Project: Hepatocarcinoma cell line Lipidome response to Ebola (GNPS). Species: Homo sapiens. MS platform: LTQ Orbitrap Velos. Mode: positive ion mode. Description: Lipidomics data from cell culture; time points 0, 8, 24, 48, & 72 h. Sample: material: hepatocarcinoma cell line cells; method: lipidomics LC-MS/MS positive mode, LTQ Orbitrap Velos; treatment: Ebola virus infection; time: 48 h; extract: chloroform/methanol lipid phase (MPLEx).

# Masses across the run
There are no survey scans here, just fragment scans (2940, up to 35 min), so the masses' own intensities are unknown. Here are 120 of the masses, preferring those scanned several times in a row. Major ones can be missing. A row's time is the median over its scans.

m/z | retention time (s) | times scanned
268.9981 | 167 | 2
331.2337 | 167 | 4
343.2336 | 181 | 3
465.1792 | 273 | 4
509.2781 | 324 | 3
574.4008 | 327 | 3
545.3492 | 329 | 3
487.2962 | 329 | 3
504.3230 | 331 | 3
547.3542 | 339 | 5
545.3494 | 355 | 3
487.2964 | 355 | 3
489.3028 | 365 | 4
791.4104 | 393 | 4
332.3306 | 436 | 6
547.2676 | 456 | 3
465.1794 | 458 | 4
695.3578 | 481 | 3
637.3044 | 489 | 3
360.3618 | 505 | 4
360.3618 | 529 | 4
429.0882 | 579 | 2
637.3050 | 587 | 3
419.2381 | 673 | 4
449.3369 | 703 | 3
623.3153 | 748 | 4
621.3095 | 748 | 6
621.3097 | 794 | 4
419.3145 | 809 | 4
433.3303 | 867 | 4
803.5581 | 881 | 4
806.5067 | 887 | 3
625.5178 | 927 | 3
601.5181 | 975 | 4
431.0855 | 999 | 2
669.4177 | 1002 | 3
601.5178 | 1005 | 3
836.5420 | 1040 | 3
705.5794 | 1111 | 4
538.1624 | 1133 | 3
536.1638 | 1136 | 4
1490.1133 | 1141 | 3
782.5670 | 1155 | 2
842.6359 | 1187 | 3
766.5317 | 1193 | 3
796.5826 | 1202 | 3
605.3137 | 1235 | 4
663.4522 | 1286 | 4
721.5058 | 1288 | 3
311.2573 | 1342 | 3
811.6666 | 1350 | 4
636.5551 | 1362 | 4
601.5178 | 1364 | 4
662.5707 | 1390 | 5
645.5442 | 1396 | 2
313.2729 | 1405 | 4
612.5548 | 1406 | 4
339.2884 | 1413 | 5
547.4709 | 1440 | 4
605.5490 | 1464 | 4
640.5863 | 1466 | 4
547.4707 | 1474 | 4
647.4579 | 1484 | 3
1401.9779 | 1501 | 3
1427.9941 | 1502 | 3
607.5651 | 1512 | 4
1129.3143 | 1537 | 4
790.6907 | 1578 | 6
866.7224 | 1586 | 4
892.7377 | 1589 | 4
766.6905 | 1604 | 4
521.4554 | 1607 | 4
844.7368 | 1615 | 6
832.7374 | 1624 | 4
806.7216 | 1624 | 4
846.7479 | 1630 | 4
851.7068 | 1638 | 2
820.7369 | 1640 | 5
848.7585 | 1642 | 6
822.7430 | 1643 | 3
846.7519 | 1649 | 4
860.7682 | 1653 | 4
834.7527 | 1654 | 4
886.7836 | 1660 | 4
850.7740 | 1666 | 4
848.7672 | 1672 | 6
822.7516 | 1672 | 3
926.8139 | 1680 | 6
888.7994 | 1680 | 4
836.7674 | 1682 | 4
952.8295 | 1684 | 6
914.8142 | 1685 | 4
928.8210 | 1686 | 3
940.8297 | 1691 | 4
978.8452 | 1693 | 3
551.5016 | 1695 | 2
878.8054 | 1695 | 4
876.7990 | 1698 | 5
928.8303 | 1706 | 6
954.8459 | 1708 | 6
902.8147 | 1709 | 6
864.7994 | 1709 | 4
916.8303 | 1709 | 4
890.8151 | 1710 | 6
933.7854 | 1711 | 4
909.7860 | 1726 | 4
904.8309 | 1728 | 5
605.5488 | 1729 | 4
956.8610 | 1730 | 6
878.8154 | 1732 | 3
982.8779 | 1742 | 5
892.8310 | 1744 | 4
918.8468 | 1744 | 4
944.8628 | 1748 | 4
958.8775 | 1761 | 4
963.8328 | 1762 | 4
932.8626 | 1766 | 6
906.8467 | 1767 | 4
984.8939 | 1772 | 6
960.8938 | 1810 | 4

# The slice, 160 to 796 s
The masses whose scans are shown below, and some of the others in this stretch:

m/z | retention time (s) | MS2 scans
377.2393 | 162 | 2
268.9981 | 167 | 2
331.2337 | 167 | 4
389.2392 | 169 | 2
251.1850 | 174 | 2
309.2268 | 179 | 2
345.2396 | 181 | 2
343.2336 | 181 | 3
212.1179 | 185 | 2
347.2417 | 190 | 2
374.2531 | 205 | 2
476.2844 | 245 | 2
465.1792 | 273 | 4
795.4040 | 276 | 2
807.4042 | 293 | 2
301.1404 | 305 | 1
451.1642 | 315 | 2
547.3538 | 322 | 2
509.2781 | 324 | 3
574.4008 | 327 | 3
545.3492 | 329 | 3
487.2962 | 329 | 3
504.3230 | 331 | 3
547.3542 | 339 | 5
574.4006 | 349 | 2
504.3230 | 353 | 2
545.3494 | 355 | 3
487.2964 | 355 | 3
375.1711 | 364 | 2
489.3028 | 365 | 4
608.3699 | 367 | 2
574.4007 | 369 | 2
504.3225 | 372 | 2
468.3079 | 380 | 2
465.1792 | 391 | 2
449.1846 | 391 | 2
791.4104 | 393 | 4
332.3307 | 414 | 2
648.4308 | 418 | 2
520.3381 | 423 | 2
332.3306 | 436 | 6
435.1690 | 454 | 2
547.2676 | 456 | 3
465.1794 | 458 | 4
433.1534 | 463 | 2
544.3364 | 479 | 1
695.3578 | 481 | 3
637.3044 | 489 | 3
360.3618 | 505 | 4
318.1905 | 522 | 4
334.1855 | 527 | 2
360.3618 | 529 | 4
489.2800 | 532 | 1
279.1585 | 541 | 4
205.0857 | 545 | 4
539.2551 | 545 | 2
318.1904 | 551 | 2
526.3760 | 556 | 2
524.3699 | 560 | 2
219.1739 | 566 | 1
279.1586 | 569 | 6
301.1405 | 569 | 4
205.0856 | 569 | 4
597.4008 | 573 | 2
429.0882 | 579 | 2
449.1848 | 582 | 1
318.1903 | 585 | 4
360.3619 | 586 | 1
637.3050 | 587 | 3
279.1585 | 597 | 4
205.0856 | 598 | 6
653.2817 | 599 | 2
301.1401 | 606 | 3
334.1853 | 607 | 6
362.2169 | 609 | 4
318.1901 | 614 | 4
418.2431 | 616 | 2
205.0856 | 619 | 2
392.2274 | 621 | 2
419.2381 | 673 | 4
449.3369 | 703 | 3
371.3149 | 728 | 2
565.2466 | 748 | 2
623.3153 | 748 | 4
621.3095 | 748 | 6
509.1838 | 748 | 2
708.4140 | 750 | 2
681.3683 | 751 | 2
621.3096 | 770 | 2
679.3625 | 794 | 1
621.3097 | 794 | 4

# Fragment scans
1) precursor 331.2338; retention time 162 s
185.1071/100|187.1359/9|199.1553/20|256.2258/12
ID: Candidate ion formulas, none certain: C15H31N4O4+ 0.32.

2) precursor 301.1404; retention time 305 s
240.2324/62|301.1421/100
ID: Ion formula probably C16H22NaO4+.

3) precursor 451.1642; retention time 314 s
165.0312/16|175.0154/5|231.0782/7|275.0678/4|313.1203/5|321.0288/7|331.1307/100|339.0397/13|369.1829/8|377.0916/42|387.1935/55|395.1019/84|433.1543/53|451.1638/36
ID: Losses from the precursor: H2O to 433.1543, C4H8 to 395.1019. Candidate ion formulas, none certain: C19H33O8P2+ 0.53. The first would be C19H32O8P2 as [M+H]+. Under C19H33O8P2+: fragment formulas: 433.1543 C19H31O7P2+, 395.1019 C15H25O8P2+, 377.0916 C15H23O7P2+, 369.1829 C19H30O5P+, 339.0397 C11H17O8P2+, 321.0288 C11H15O7P2+, 313.1203 C15H22O5P+, 231.0782 C10H16O4P+, 175.0154 C6H8O4P+, 165.0312 C5H10O4P+.

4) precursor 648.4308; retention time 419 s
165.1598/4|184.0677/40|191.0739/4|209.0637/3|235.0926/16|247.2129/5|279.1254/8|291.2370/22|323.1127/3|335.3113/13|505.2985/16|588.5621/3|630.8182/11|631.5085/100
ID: Composition C33H62NO11+; not identified further. This scan alone may not settle the call. Much of the strong signal is not assigned to this ion.

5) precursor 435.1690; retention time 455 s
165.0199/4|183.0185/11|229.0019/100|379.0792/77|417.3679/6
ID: Ion C19H33O7P2+, likely [M+H]+ of C19H32O7P2; structure open. Class: Benzene and substituted derivatives. This scan alone may not settle the call.
Fragment ions:
229.0019 = C5H11O6P2+
Candidates for C19H32O7P2 [M+H]+, with the chance of each:
CC(C)(C)c1ccc(OP2OCC(CO)(COP(O)O)CO2)c(C(C)(C)C)c1 (in silico) (16%)
none of these (84%)

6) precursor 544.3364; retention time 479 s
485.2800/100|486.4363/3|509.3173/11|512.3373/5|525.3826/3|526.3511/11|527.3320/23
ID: Composition C26H52NNaO7P+; not identified further. Another ion of the same compound would help confirm this. Much of the strong signal is not assigned to this ion.

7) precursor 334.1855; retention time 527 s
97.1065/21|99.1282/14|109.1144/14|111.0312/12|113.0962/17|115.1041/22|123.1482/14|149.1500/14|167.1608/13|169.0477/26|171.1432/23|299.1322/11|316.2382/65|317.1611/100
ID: Small ions: 113.0962 C7H13O+.

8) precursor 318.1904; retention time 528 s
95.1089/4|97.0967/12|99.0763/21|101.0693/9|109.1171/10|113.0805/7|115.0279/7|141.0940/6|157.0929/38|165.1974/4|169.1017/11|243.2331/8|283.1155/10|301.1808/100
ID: Composition C15H28NO6+; not identified further. This scan alone may not settle the call. Much of the strong signal is not assigned to this ion.

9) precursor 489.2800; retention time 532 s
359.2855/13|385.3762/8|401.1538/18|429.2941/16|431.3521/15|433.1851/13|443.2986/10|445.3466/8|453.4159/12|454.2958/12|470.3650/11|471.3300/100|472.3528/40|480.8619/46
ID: Ion formula probably C26H42NaO7+. This scan alone may not settle the call. Much of the strong signal is not assigned to this ion.

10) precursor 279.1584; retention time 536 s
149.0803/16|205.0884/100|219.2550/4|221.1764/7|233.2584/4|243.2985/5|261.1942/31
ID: Composition C16H23O4+; not identified further. This scan alone may not settle the call. Much of the strong signal is not assigned to this ion.

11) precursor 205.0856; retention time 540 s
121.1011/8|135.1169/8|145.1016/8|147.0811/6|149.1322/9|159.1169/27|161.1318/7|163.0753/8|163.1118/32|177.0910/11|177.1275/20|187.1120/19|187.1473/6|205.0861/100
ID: Ion formula probably C12H13O3+. This scan alone may not settle the call.

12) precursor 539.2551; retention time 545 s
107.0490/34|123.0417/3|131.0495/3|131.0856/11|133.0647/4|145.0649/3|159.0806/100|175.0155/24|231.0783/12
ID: Small ions: 131.0856 C10H11+, 107.0490 C7H7O+.

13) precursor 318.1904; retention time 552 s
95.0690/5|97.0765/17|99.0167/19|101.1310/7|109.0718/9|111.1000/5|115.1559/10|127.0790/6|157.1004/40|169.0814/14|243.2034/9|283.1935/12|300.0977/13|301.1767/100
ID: Composition C15H28NO6+; not identified further. This scan alone may not settle the call. Much of the strong signal is not assigned to this ion.

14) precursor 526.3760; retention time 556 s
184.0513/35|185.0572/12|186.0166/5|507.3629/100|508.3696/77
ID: Ion formula probably C26H55NO7P+. The selected precursor is its M+2 isotope peak.

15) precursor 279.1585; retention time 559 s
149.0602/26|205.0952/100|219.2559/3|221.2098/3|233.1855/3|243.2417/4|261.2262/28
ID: Composition C16H23O4+; not identified further. This scan alone may not settle the call. Much of the strong signal is not assigned to this ion.

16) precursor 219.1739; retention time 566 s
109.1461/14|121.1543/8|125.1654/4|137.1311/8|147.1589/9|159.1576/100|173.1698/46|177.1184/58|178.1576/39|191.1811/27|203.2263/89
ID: Ion formula probably C15H23O+. This scan alone may not settle the call. Much of the strong signal is not assigned to this ion.

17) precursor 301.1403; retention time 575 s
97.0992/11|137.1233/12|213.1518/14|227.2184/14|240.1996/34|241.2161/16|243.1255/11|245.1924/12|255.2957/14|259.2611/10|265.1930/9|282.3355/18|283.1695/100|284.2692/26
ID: Composition C16H22NaO4+; not identified further. Another ion of the same compound would help confirm this. Much of the strong signal is not assigned to this ion.

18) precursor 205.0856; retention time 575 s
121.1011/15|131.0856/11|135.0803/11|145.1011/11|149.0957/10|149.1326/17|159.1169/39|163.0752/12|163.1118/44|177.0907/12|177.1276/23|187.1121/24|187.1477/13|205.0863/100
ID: Ion formula probably C12H13O3+. This scan alone may not settle the call.

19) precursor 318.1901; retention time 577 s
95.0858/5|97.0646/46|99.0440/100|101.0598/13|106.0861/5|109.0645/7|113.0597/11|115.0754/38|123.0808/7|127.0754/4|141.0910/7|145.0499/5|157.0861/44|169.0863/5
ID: Ion C15H28NO6+, likely [M+NH4]+ of C15H24O6; structure open.
Fragment ions:
95.0858 = C7H11+
97.0646 = C6H9O+
99.0440 = C5H7O2+
101.0598 = C5H9O2+
109.0645 = C7H9O+
113.0597 = C6H9O2+
115.0754 = C6H11O2+
123.0808 = C8H11O+
127.0754 = C7H11O2+
141.0910 = C8H13O2+
145.0499 = C6H9O4+
157.0861 = C8H13O3+
169.0863 = C9H13O3+
Candidates for C15H24O6 [M+NH4]+, with the chance of each:
CC=COC1C(C2COC(C)(C)O2)OC2OC(C)(C)OC21 (11%)
none of these (89%)

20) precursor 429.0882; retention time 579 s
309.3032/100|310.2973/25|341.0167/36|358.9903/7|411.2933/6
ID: Likely siloxane background ion.

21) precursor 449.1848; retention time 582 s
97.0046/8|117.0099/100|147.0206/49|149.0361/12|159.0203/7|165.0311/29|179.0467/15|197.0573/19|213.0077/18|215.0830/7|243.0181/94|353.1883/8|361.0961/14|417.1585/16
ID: Ion formula probably C20H35O7P2+.
Fragment ions:
97.0046 = CH6O3P+
147.0206 = C5H8O3P+
149.0361 = C5H10O3P+
159.0203 = C6H8O3P+
165.0311 = C5H10O4P+
179.0467 = C6H12O4P+
213.0077 = C5H11O5P2+
215.0830 = C10H16O3P+
243.0181 = C6H13O6P2+
353.1883 = C19H30O4P+ loss of CH5O3P
361.0961 = C15H23O6P2+ loss of C5H12O
417.1585 = C19H31O6P2+ loss of CH4O

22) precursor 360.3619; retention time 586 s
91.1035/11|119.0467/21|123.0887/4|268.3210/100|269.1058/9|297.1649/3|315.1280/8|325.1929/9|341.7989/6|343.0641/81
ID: Ion formula probably C25H46N+. This scan alone may not settle the call.

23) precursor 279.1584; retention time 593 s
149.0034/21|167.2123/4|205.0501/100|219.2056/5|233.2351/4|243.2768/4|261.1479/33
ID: Ion formula probably C16H23O4+. Much of the strong signal is not assigned to this ion.

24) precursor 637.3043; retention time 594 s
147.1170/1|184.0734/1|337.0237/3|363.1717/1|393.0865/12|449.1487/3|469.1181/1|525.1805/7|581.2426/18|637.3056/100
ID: Losses from the precursor: C4H8 to 581.2426. Candidate ion formulas, none certain: C29H49O15+ 0.72. The first would be C29H48O15 as [M+H]+. Under C29H49O15+: assigned ions: 581.2426 C25H41O15+, 525.1805 C21H33O15+, 469.1181 C17H25O15+, 449.1487 C15H29O15+, 393.0865 C11H21O15+, 147.1170 C11H15+.

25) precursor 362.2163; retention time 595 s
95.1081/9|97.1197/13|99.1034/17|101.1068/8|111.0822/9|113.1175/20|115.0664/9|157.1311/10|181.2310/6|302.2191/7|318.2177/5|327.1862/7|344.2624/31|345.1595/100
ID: Composition C17H32NO7+; not identified further. This scan alone may not settle the call. Much of the strong signal is not assigned to this ion.

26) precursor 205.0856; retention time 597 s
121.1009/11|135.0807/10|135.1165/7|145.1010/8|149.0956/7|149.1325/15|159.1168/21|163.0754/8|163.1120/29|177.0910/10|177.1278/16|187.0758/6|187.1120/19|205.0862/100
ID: Ion formula probably C12H13O3+. This scan alone may not settle the call.

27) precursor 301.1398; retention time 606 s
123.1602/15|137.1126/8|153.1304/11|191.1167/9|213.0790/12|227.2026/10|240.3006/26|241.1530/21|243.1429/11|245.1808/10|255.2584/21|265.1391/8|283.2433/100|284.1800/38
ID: Ion formula probably C16H22NaO4+. This scan alone may not settle the call. Much of the strong signal is not assigned to this ion.

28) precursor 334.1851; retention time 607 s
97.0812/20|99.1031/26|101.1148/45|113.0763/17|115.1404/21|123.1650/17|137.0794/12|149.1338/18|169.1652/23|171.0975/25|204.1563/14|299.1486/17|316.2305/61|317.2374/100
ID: Composition C15H28NO7+; not identified further. This scan alone may not settle the call. Much of the strong signal is not assigned to this ion.

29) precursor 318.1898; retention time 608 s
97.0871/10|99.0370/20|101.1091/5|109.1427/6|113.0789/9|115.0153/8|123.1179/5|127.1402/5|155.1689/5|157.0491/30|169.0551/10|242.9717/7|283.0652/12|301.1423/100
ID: Composition C15H28NO6+; not identified further. This scan alone may not settle the call. Much of the strong signal is not assigned to this ion.

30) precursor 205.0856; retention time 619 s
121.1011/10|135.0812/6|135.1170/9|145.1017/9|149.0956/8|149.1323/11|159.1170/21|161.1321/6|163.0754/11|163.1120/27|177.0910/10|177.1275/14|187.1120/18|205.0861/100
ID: Ion formula probably C12H13O3+. This scan alone may not settle the call.

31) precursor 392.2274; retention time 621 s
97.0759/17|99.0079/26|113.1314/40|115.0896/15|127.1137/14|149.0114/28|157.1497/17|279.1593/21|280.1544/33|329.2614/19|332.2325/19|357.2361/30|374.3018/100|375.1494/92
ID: Small ions: 99.0079 C4H3O3+, 97.0759 C5H9N2+.

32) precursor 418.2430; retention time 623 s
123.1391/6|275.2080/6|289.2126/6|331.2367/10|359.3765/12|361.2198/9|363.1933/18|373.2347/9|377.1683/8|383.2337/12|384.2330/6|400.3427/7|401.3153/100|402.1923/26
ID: Ion formula probably C20H36NO8+. This scan alone may not settle the call. Much of the strong signal is not assigned to this ion.

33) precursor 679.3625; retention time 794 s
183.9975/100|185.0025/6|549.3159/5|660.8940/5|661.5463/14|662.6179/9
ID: Candidate ion formulas, none certain: C38H56NaO7S+ 0.11.

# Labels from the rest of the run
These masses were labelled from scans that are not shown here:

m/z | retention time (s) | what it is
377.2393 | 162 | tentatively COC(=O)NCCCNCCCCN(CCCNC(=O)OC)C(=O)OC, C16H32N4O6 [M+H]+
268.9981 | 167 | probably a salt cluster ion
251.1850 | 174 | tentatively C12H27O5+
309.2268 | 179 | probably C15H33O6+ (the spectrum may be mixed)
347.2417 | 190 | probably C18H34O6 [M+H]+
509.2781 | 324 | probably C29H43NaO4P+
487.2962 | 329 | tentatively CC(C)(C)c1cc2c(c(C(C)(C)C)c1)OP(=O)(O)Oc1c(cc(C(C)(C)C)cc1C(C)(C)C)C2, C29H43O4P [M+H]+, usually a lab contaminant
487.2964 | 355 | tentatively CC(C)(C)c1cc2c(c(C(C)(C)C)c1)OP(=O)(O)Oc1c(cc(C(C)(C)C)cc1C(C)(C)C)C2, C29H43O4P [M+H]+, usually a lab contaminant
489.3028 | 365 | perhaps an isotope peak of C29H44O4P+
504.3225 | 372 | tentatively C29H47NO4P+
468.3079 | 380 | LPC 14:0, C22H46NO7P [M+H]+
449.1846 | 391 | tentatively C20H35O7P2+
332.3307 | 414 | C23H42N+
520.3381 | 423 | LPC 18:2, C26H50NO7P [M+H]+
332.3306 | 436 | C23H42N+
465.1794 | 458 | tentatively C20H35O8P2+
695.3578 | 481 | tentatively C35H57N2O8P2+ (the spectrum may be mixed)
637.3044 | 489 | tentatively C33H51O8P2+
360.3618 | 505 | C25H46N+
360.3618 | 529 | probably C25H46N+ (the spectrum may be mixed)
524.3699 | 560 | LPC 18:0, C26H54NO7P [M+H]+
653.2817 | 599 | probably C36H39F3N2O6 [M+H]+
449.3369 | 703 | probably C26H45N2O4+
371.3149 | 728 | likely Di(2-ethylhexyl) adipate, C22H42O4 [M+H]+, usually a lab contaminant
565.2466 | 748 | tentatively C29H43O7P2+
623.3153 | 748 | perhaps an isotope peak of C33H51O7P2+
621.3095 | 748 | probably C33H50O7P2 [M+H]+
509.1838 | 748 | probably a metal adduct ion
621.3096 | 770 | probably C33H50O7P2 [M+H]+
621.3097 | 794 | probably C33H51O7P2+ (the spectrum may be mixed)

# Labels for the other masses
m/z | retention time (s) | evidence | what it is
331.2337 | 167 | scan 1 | unknown
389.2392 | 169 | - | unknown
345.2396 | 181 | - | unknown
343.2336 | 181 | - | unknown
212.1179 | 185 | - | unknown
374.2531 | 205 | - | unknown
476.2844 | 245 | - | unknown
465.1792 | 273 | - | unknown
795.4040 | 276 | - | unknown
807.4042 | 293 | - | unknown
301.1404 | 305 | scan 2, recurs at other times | tentatively C16H22NaO4+ (perhaps background, or a peak's tail)
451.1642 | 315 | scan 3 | unknown
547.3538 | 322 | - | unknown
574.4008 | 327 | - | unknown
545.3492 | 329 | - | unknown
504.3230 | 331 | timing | probably [M+NH4]+ of the molecule that gives 487.2962 (C29H43O4P), usually a lab contaminant
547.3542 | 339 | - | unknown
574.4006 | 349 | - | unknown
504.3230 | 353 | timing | probably [M+NH4]+ of the molecule that gives 487.2964 (C29H43O4P), usually a lab contaminant
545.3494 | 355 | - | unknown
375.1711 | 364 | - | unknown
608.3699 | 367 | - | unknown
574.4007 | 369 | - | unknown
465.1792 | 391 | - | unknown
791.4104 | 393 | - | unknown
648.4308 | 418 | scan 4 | probably C33H62NO11+ (the spectrum may be mixed)
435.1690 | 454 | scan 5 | probably C19H32O7P2 [M+H]+
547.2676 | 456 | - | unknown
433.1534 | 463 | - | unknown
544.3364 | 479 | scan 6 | probably C26H52NNaO7P+ (the spectrum may be mixed)
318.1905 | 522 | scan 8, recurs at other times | probably C15H28NO6+ (the spectrum may be mixed) (perhaps background, or a peak's tail)
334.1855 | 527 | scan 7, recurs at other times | unknown (perhaps background, or a peak's tail)
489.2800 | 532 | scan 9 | tentatively C26H42NaO7+ (the spectrum may be mixed)
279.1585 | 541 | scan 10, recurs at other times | probably C16H23O4+ (the spectrum may be mixed) (perhaps background, or a peak's tail)
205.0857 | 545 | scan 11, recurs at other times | tentatively C12H13O3+ (perhaps background, or a peak's tail)
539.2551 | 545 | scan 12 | unknown
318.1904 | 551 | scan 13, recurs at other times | probably C15H28NO6+ (the spectrum may be mixed) (perhaps background, or a peak's tail)
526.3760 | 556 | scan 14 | perhaps an isotope peak of C26H55NO7P+
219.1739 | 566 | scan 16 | tentatively C15H23O+ (the spectrum may be mixed)
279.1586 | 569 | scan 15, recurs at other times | probably C16H23O4+ (the spectrum may be mixed) (perhaps background, or a peak's tail)
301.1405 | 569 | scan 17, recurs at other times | probably C16H22NaO4+ (the spectrum may be mixed) (perhaps background, or a peak's tail)
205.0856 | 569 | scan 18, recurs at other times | tentatively C12H13O3+ (perhaps background, or a peak's tail)
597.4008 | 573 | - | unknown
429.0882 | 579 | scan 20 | probably a siloxane background ion
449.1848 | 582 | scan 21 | tentatively C20H35O7P2+
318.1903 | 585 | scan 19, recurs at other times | probably C15H24O6 [M+NH4]+ (perhaps background, or a peak's tail)
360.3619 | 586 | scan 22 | tentatively C25H46N+
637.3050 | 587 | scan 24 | unknown
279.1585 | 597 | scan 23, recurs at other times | tentatively C16H23O4+ (the spectrum may be mixed) (perhaps background, or a peak's tail)
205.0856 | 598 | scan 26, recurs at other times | tentatively C12H13O3+ (perhaps background, or a peak's tail)
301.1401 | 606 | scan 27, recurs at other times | tentatively C16H22NaO4+ (the spectrum may be mixed) (perhaps background, or a peak's tail)
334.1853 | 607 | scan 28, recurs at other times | probably C15H28NO7+ (the spectrum may be mixed) (perhaps background, or a peak's tail)
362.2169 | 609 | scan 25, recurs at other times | probably C17H32NO7+ (the spectrum may be mixed) (perhaps background, or a peak's tail)
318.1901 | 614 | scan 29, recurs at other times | probably C15H28NO6+ (the spectrum may be mixed) (perhaps background, or a peak's tail)
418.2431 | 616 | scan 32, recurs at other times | tentatively C20H36NO8+ (the spectrum may be mixed) (perhaps background, or a peak's tail)
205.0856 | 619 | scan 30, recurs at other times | tentatively C12H13O3+ (perhaps background, or a peak's tail)
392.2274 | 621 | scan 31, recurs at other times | unknown (perhaps background, or a peak's tail)
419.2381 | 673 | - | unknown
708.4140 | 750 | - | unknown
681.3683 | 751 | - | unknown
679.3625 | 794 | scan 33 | unknown

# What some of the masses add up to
- At 329 s, 2 masses probably come from one molecule, tentatively CC(C)(C)c1cc2c(c(C(C)(C)C)c1)OP(=O)(O)Oc1c(cc(C(C)(C)C)cc1C(C)(C)C)C2 (C29H43O4P), usually a lab contaminant: 487.2962 [M+H]+ and 504.3230 [M+NH4]+.
- At 355 s, 2 masses probably come from one molecule, tentatively CC(C)(C)c1cc2c(c(C(C)(C)C)c1)OP(=O)(O)Oc1c(cc(C(C)(C)C)cc1C(C)(C)C)C2 (C29H43O4P), usually a lab contaminant: 487.2964 [M+H]+ and 504.3230 [M+NH4]+.